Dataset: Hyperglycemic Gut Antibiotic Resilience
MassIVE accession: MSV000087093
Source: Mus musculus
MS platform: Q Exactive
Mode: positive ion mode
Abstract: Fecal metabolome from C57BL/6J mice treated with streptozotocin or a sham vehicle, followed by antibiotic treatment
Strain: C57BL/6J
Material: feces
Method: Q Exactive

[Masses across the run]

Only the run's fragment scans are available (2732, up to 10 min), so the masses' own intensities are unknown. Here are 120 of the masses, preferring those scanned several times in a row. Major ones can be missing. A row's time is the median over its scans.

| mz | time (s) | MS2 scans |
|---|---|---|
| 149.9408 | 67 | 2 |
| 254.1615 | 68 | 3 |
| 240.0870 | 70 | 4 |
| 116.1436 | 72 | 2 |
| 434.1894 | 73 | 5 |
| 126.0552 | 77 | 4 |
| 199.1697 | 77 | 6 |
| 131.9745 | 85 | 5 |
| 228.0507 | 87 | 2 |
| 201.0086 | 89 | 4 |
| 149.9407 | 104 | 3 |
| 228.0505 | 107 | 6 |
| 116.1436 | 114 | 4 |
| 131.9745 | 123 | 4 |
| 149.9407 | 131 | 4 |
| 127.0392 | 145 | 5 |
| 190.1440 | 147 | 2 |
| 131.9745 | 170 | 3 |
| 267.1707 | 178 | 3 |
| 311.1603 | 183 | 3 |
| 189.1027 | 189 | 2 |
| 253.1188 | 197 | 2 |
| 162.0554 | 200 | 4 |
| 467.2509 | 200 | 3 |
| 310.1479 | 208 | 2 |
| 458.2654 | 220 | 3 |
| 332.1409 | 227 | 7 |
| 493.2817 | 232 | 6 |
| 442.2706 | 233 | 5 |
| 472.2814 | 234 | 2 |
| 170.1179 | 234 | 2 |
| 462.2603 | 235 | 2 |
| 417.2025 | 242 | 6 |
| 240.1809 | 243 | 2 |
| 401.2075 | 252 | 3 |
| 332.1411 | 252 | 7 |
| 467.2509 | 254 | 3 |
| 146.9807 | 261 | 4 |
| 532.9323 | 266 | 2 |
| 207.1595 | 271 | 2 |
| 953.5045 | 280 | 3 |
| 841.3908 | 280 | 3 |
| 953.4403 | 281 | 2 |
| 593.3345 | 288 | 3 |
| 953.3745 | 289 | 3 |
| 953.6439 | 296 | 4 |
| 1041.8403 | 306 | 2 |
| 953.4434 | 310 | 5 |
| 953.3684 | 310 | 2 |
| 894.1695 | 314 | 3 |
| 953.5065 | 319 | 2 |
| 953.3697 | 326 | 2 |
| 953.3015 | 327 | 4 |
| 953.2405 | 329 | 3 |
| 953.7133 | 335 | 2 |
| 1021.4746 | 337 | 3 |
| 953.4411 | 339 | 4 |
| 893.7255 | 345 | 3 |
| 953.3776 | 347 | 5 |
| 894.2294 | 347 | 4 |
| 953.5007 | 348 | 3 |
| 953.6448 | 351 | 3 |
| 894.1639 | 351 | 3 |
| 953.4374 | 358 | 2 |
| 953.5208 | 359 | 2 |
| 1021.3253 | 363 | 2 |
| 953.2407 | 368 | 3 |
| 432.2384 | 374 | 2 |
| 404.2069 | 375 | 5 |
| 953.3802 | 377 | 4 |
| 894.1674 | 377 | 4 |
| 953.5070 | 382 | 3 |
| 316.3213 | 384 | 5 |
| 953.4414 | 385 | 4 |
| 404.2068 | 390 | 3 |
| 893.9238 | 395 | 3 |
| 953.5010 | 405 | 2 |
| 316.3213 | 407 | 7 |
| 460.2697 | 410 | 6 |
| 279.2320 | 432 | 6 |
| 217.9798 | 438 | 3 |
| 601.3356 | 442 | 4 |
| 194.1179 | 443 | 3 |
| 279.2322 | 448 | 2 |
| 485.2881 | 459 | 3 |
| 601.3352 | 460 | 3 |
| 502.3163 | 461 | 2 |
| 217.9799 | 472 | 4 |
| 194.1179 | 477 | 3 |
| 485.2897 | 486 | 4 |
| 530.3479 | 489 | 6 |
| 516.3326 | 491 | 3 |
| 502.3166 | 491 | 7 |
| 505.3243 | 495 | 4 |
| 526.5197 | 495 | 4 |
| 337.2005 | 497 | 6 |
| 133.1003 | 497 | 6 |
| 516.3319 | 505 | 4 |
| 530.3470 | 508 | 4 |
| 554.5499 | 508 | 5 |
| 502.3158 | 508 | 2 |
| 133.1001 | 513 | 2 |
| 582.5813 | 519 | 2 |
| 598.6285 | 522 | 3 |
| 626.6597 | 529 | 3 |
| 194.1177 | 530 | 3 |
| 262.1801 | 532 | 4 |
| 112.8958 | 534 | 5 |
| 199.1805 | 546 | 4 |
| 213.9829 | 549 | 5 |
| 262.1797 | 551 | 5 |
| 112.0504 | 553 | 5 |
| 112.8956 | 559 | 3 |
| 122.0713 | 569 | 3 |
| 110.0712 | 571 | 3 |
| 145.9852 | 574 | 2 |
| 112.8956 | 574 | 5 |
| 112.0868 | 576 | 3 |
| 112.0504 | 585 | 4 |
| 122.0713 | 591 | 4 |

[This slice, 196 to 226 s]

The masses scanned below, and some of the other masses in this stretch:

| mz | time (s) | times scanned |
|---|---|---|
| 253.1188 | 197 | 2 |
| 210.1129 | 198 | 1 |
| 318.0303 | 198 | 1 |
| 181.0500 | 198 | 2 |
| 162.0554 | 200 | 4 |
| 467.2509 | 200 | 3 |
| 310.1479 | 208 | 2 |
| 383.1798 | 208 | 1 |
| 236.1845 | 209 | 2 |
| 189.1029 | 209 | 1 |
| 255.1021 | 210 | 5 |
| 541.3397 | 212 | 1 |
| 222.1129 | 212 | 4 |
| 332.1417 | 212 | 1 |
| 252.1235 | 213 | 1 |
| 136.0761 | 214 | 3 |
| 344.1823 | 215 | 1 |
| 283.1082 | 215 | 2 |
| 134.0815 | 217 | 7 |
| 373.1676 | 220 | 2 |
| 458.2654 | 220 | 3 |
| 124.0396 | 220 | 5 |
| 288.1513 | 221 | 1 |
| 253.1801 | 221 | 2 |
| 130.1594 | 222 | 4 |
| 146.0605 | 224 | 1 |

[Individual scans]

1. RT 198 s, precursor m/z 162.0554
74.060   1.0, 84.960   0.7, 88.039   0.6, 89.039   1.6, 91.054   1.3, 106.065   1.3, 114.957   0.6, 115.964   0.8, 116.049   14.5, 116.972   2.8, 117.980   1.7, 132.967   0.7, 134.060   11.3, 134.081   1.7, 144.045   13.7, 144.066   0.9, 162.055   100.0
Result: Composition C9H8NO2+; not identified further. Likely class: Quinolines and derivatives.
Annotated peaks: 89.039 C7H5+ loss of C2H3NO2; 91.054 C7H7+ loss of C2HNO2; 106.065 C7H8N+ loss of C2O2; 116.049 C8H6N+ loss of CH2O2; 134.060 C8H8NO+ loss of CO; 144.045 C9H6NO+ loss of H2O; 162.055 C9H8NO2+ (precursor)

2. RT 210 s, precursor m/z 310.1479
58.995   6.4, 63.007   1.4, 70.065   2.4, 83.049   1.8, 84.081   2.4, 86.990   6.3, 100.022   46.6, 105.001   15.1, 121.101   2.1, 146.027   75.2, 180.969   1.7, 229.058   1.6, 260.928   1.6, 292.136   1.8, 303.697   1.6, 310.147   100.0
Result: Formula C16H23NO3S ([M+H]+), rings plus double bonds: 6. No structure assigned.
Annotated peaks: 58.995 C2H3S+; 86.990 C3H3OS+; 100.022 C4H6NS+; 105.001 C3H5O2S+; 146.027 C5H8NO2S+; 310.147 C16H24NO3S+ (precursor)

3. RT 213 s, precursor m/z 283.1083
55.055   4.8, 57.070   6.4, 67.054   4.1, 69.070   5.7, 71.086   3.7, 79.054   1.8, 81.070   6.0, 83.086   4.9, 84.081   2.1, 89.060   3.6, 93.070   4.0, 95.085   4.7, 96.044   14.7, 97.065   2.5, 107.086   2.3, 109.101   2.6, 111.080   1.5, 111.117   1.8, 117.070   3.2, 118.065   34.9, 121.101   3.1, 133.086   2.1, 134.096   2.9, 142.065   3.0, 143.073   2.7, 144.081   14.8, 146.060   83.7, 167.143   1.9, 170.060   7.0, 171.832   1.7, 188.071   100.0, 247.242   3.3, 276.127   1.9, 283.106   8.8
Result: Composition C16H15N2O3+; not identified further.
Annotated peaks: 55.055 C4H7+; 57.070 C4H9+; 67.054 C5H7+; 69.070 C5H9+; 81.070 C6H9+; 93.070 C7H9+; 96.044 C5H6NO+; 118.065 C8H8N+; 144.081 C10H10N+; 146.060 C9H8NO+; 170.060 C11H8NO+; 188.071 C11H10NO2+ loss of C5H5NO; 283.106 C16H15N2O3+ (precursor)
Structure candidates for C16H15N2O3 [M]+, most likely first: O=C(O)C(Cc1c[nH]c2ccccc12)[n+]1cccc(O)c1 (in silico), p=0.23; other, p=0.77

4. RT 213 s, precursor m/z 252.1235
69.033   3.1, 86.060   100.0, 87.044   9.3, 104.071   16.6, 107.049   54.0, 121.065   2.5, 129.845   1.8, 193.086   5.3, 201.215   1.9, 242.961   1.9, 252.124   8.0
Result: Ion C13H18NO4+, likely [M+H]+ of C13H17NO4; structure open. Likely class: Carboxylic acids and derivatives.
Annotated peaks: 86.060 C4H8NO+; 87.044 C4H7O2+; 104.071 C4H10NO2+; 107.049 C7H7O+; 193.086 C11H13O3+ loss of C2H5NO; 252.124 C13H18NO4+ (precursor)
Structure candidates for C13H17NO4 [M+H]+, most likely first: O=C(O)CCCNC(=O)CCc1ccc(O)cc1 (in silico), p=0.21; other, p=0.79

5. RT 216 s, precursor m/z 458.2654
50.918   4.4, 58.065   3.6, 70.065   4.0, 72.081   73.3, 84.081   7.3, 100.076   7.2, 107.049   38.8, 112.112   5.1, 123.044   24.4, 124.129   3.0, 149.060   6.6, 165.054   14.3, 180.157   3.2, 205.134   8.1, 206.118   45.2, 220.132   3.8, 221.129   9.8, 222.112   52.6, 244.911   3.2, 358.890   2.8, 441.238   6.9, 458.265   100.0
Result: Ion C25H36N3O5+, likely [M+H]+ of C25H35N3O5; structure open. Likely class: Phenols.
Annotated peaks: 58.065 C3H8N+; 70.065 C4H8N+; 72.081 C4H10N+; 84.081 C5H10N+; 100.076 C5H10NO+; 107.049 C7H7O+; 112.112 C7H14N+; 123.044 C7H7O2+; 149.060 C9H9O2+; 165.054 C9H9O3+; 205.134 C12H17N2O+; 206.118 C12H16NO2+; 220.132 C13H18NO2+; 221.129 C12H17N2O2+; 222.112 C12H16NO3+; 441.238 C25H33N2O5+ loss of NH3; 458.265 C25H36N3O5+ (precursor)
Structure candidates for C25H35N3O5 [M+H]+, most likely first: NCCCCN(CCCNC(=O)CCc1ccc(O)cc1)C(=O)CCc1ccc(O)c(O)c1 (in silico), p=0.10; NCCCCN(CCCNC(=O)CCc1ccc(O)c(O)c1)C(=O)CCc1ccc(O)cc1 (in silico), p=0.06; other, p=0.84

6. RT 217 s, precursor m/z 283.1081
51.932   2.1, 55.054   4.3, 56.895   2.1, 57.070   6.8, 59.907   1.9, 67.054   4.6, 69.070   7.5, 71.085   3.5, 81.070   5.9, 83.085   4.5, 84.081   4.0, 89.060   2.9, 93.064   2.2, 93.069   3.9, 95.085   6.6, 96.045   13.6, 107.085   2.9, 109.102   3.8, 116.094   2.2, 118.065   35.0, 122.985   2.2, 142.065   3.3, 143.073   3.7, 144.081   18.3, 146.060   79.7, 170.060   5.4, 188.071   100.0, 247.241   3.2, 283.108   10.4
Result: Composition C16H15N2O3+; not identified further.
Annotated peaks: 55.054 C4H7+; 57.070 C4H9+; 67.054 C5H7+; 69.070 C5H9+; 81.070 C6H9+; 96.045 C5H6NO+; 118.065 C8H8N+; 144.081 C10H10N+; 146.060 C9H8NO+; 170.060 C11H8NO+; 188.071 C11H10NO2+ loss of C5H5NO; 283.108 C16H15N2O3+ (precursor)
Structure candidates for C16H15N2O3 [M]+, most likely first: O=C(O)C(Cc1c[nH]c2ccccc12)[n+]1cccc(O)c1 (in silico), p=0.23; other, p=0.77

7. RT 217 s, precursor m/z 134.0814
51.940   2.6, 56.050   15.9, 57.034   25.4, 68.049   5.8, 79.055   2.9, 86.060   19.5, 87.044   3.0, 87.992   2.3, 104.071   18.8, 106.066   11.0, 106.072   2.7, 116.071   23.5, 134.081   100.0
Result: Ion C5H12NO3+, likely [M+H]+ of C5H11NO3; structure open.
Annotated peaks: 56.050 C3H6N+ loss of C2H6O3; 57.034 C3H5O+ loss of C2H7NO2; 68.049 C4H6N+; 86.060 C4H8NO+ loss of CH4O2; 87.044 C4H7O2+ loss of CH5NO; 104.071 C4H10NO2+ loss of CH2O; 116.071 C5H10NO2+ loss of H2O; 134.081 C5H12NO3+ (precursor)
Structure candidates for C5H11NO3 [M+H]+, most likely first: [4-(hydroxymethyl)-1,3-oxazolidin-4-yl]methanol, OCC1(CO)COCN1, p=0.30; 6-amino-1,3-dioxepan-5-ol, NC1COCOCC1O, p=0.05; other, p=0.65

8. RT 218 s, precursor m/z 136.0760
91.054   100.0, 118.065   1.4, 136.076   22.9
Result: Composition C8H10NO+; not identified further. Likely class: Benzene and substituted derivatives. May be an in-source fragment.
Annotated peaks: 91.054 C7H7+ loss of CH3NO

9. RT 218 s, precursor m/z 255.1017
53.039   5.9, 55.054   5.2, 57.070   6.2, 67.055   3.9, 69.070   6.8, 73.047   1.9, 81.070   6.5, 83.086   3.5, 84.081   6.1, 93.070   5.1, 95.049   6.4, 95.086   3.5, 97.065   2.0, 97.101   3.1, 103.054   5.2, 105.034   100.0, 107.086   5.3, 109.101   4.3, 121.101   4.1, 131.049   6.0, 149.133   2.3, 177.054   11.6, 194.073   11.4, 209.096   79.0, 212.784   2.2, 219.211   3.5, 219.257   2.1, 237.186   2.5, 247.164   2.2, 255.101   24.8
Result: Neutral formula C16H14O3 ([M+H]+); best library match Ketoprofen, SMILES CC(C(=O)O)c1cccc(C(=O)c2ccccc2)c1.
Annotated peaks: 53.039 C4H5+; 93.070 C7H9+; 95.049 C6H7O+; 103.054 C8H7+; 105.034 C7H5O+ benzoyl; 131.049 C9H7O+; 177.054 C10H9O3+ loss of C6H6; 194.073 C14H10O+•; 209.096 C15H13O+ loss of CH2O2; 255.101 C16H15O3+ (precursor)

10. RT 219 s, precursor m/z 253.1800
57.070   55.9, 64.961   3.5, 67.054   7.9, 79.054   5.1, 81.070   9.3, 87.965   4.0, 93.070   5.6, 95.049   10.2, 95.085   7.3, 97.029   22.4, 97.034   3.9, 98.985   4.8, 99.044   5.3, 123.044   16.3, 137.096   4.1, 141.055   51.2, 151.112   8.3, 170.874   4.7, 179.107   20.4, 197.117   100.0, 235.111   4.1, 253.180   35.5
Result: Ion C15H25O3+, likely [M+H]+ of C15H24O3; structure open.
Annotated peaks: 57.070 C4H9+; 67.054 C5H7+; 79.054 C6H7+; 81.070 C6H9+; 93.070 C7H9+; 95.049 C6H7O+; 95.085 C7H11+; 97.029 C5H5O2+; 99.044 C5H7O2+; 123.044 C7H7O2+; 137.096 C9H13O+; 141.055 C7H9O3+; 151.112 C10H15O+; 179.107 C11H15O2+ loss of C4H10O; 197.117 C11H17O3+ loss of C4H8; 253.180 C15H25O3+ (precursor)
Structure candidates for C15H24O3 [M+H]+, most likely first: 5,7-ditert-butyl-8-oxabicyclo[3.2.1]octane-3,6-dione, CC(C)(C)C1C(=O)C2(C(C)(C)C)CC(=O)CC1O2, p=0.09; CC(C)(C)CC(=O)C=CC=CC(=O)OC(C)(C)C (in silico), p=0.04; other, p=0.87

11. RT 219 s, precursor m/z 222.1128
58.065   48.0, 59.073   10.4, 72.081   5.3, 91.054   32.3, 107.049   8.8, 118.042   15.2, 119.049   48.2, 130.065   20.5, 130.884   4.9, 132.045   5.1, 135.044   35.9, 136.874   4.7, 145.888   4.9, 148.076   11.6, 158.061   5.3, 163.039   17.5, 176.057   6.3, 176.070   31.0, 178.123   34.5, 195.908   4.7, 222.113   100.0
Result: Composition C12H16NO3+; not identified further.
Annotated peaks: 58.065 C3H8N+; 72.081 C4H10N+; 91.054 C7H7+; 107.049 C7H7O+; 118.042 C8H6O+•; 119.049 C8H7O+; 130.065 C9H8N+ loss of C3H8O3; 132.045 C8H6NO+ loss of C4H10O2; 135.044 C8H7O2+ loss of C4H9NO; 148.076 C9H10NO+ loss of C3H6O2; 158.061 C10H8NO+; 163.039 C9H7O3+ loss of C3H9N; 176.070 C10H10NO2+ loss of C2H6O; 178.123 C11H16NO+ loss of CO2; 222.113 C12H16NO3+ (precursor)

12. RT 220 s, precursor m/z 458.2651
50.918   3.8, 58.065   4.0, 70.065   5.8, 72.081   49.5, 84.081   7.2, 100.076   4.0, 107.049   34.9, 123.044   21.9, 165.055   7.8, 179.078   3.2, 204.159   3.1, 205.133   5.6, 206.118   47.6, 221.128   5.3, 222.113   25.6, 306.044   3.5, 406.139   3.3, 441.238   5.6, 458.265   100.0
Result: Ion C25H36N3O5+, likely [M+H]+ of C25H35N3O5; structure open. Likely class: Phenols.
Annotated peaks: 58.065 C3H8N+; 70.065 C4H8N+; 72.081 C4H10N+; 84.081 C5H10N+; 100.076 C5H10NO+; 107.049 C7H7O+; 123.044 C7H7O2+; 165.055 C9H9O3+; 204.159 C10H22NO3+; 205.133 C12H17N2O+; 206.118 C12H16NO2+; 221.128 C12H17N2O2+; 222.113 C12H16NO3+; 441.238 C25H33N2O5+ loss of NH3; 458.265 C25H36N3O5+ (precursor)

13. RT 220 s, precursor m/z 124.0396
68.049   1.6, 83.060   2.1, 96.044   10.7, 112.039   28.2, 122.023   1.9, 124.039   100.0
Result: Ion C6H6NO2+, likely [M+H]+ of C6H5NO2; structure open. Likely class: Pyridines and derivatives.
Annotated peaks: 68.049 C4H6N+ loss of C2O2; 96.044 C5H6NO+ loss of CO; 124.039 C6H6NO2+ (precursor)
Structure candidates for C6H5NO2 [M+H]+, most likely first: 5-hydroxypyridine-2-carbaldehyde, O=Cc1ccc(O)cn1, p=0.08; 3H-dioxolo[4,3-b]pyridine, c1cnc2c(c1)OOC2, p=0.04; Picolinic acid, O=C(O)c1ccccn1, p=0.04; other, p=0.84

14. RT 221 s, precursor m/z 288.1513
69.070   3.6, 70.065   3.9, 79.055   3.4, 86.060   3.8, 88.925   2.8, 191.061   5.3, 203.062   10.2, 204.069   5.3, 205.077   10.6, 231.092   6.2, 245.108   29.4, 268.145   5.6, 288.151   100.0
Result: Composition C16H19FN3O+; not identified further. May be an in-source fragment.
Annotated peaks: 69.070 C5H9+; 70.065 C4H8N+; 86.060 C4H8NO+; 191.061 C10H8FN2O+ loss of C6H11N; 203.062 C11H8FN2O+ loss of C5H11N; 204.069 C11H9FN2O+•; 205.077 C11H10FN2O+ loss of C5H9N; 231.092 C13H12FN2O+ loss of C3H7N; 245.108 C14H14FN2O+ loss of C2H5N; 268.145 C16H18N3O+ loss of HF; 288.151 C16H19FN3O+ (precursor)

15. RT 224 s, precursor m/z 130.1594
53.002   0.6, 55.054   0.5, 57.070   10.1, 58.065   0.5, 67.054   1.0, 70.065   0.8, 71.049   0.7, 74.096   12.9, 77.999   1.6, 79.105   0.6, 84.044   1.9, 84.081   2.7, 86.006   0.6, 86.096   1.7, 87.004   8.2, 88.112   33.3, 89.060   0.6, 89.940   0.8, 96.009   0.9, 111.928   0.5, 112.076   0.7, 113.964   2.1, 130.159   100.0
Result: Composition C8H20N+; not identified further. Likely class: Organonitrogen compounds.
Annotated peaks: 57.070 C4H9+ loss of C4H11N; 74.096 C4H12N+ loss of C4H8; 86.096 C5H12N+ loss of C3H8; 88.112 C5H14N+ loss of C3H6; 130.159 C8H20N+ (precursor)

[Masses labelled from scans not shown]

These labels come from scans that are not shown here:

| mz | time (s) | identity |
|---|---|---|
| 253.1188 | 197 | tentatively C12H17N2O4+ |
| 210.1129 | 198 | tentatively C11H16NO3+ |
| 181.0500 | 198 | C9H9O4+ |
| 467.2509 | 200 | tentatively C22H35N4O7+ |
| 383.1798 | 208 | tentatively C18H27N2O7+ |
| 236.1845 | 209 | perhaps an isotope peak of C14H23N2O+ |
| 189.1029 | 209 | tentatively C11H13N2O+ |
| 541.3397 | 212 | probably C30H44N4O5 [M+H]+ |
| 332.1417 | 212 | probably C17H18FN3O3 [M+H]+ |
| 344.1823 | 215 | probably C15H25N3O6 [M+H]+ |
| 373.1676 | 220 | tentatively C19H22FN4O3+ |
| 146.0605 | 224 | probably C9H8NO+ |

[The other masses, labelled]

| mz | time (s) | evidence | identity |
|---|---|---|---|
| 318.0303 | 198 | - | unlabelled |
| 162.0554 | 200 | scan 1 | C9H8NO2+ |
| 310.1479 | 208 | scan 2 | probably C16H23NO3S [M+H]+ |
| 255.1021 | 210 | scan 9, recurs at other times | putatively Ketoprofen, C16H14O3 [M+H]+ (perhaps background, or a peak's tail) |
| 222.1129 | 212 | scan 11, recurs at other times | C12H16NO3+ (perhaps background, or a peak's tail) |
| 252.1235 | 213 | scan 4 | probably C13H17NO4 [M+H]+ |
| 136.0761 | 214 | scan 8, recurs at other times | C8H10NO+ (perhaps background, or a peak's tail) |
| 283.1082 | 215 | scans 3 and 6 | C16H15N2O3+ |
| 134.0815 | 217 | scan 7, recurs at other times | probably C5H11NO3 [M+H]+ (perhaps background, or a peak's tail) |
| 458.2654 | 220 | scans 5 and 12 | probably C25H35N3O5 [M+H]+ |
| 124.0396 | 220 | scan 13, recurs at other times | probably C6H5NO2 [M+H]+ (perhaps background, or a peak's tail) |
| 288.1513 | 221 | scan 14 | C16H19FN3O+ |
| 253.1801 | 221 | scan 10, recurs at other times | probably C15H24O3 [M+H]+ (perhaps background, or a peak's tail) |
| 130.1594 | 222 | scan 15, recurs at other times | C8H20N+ (perhaps background, or a peak's tail) |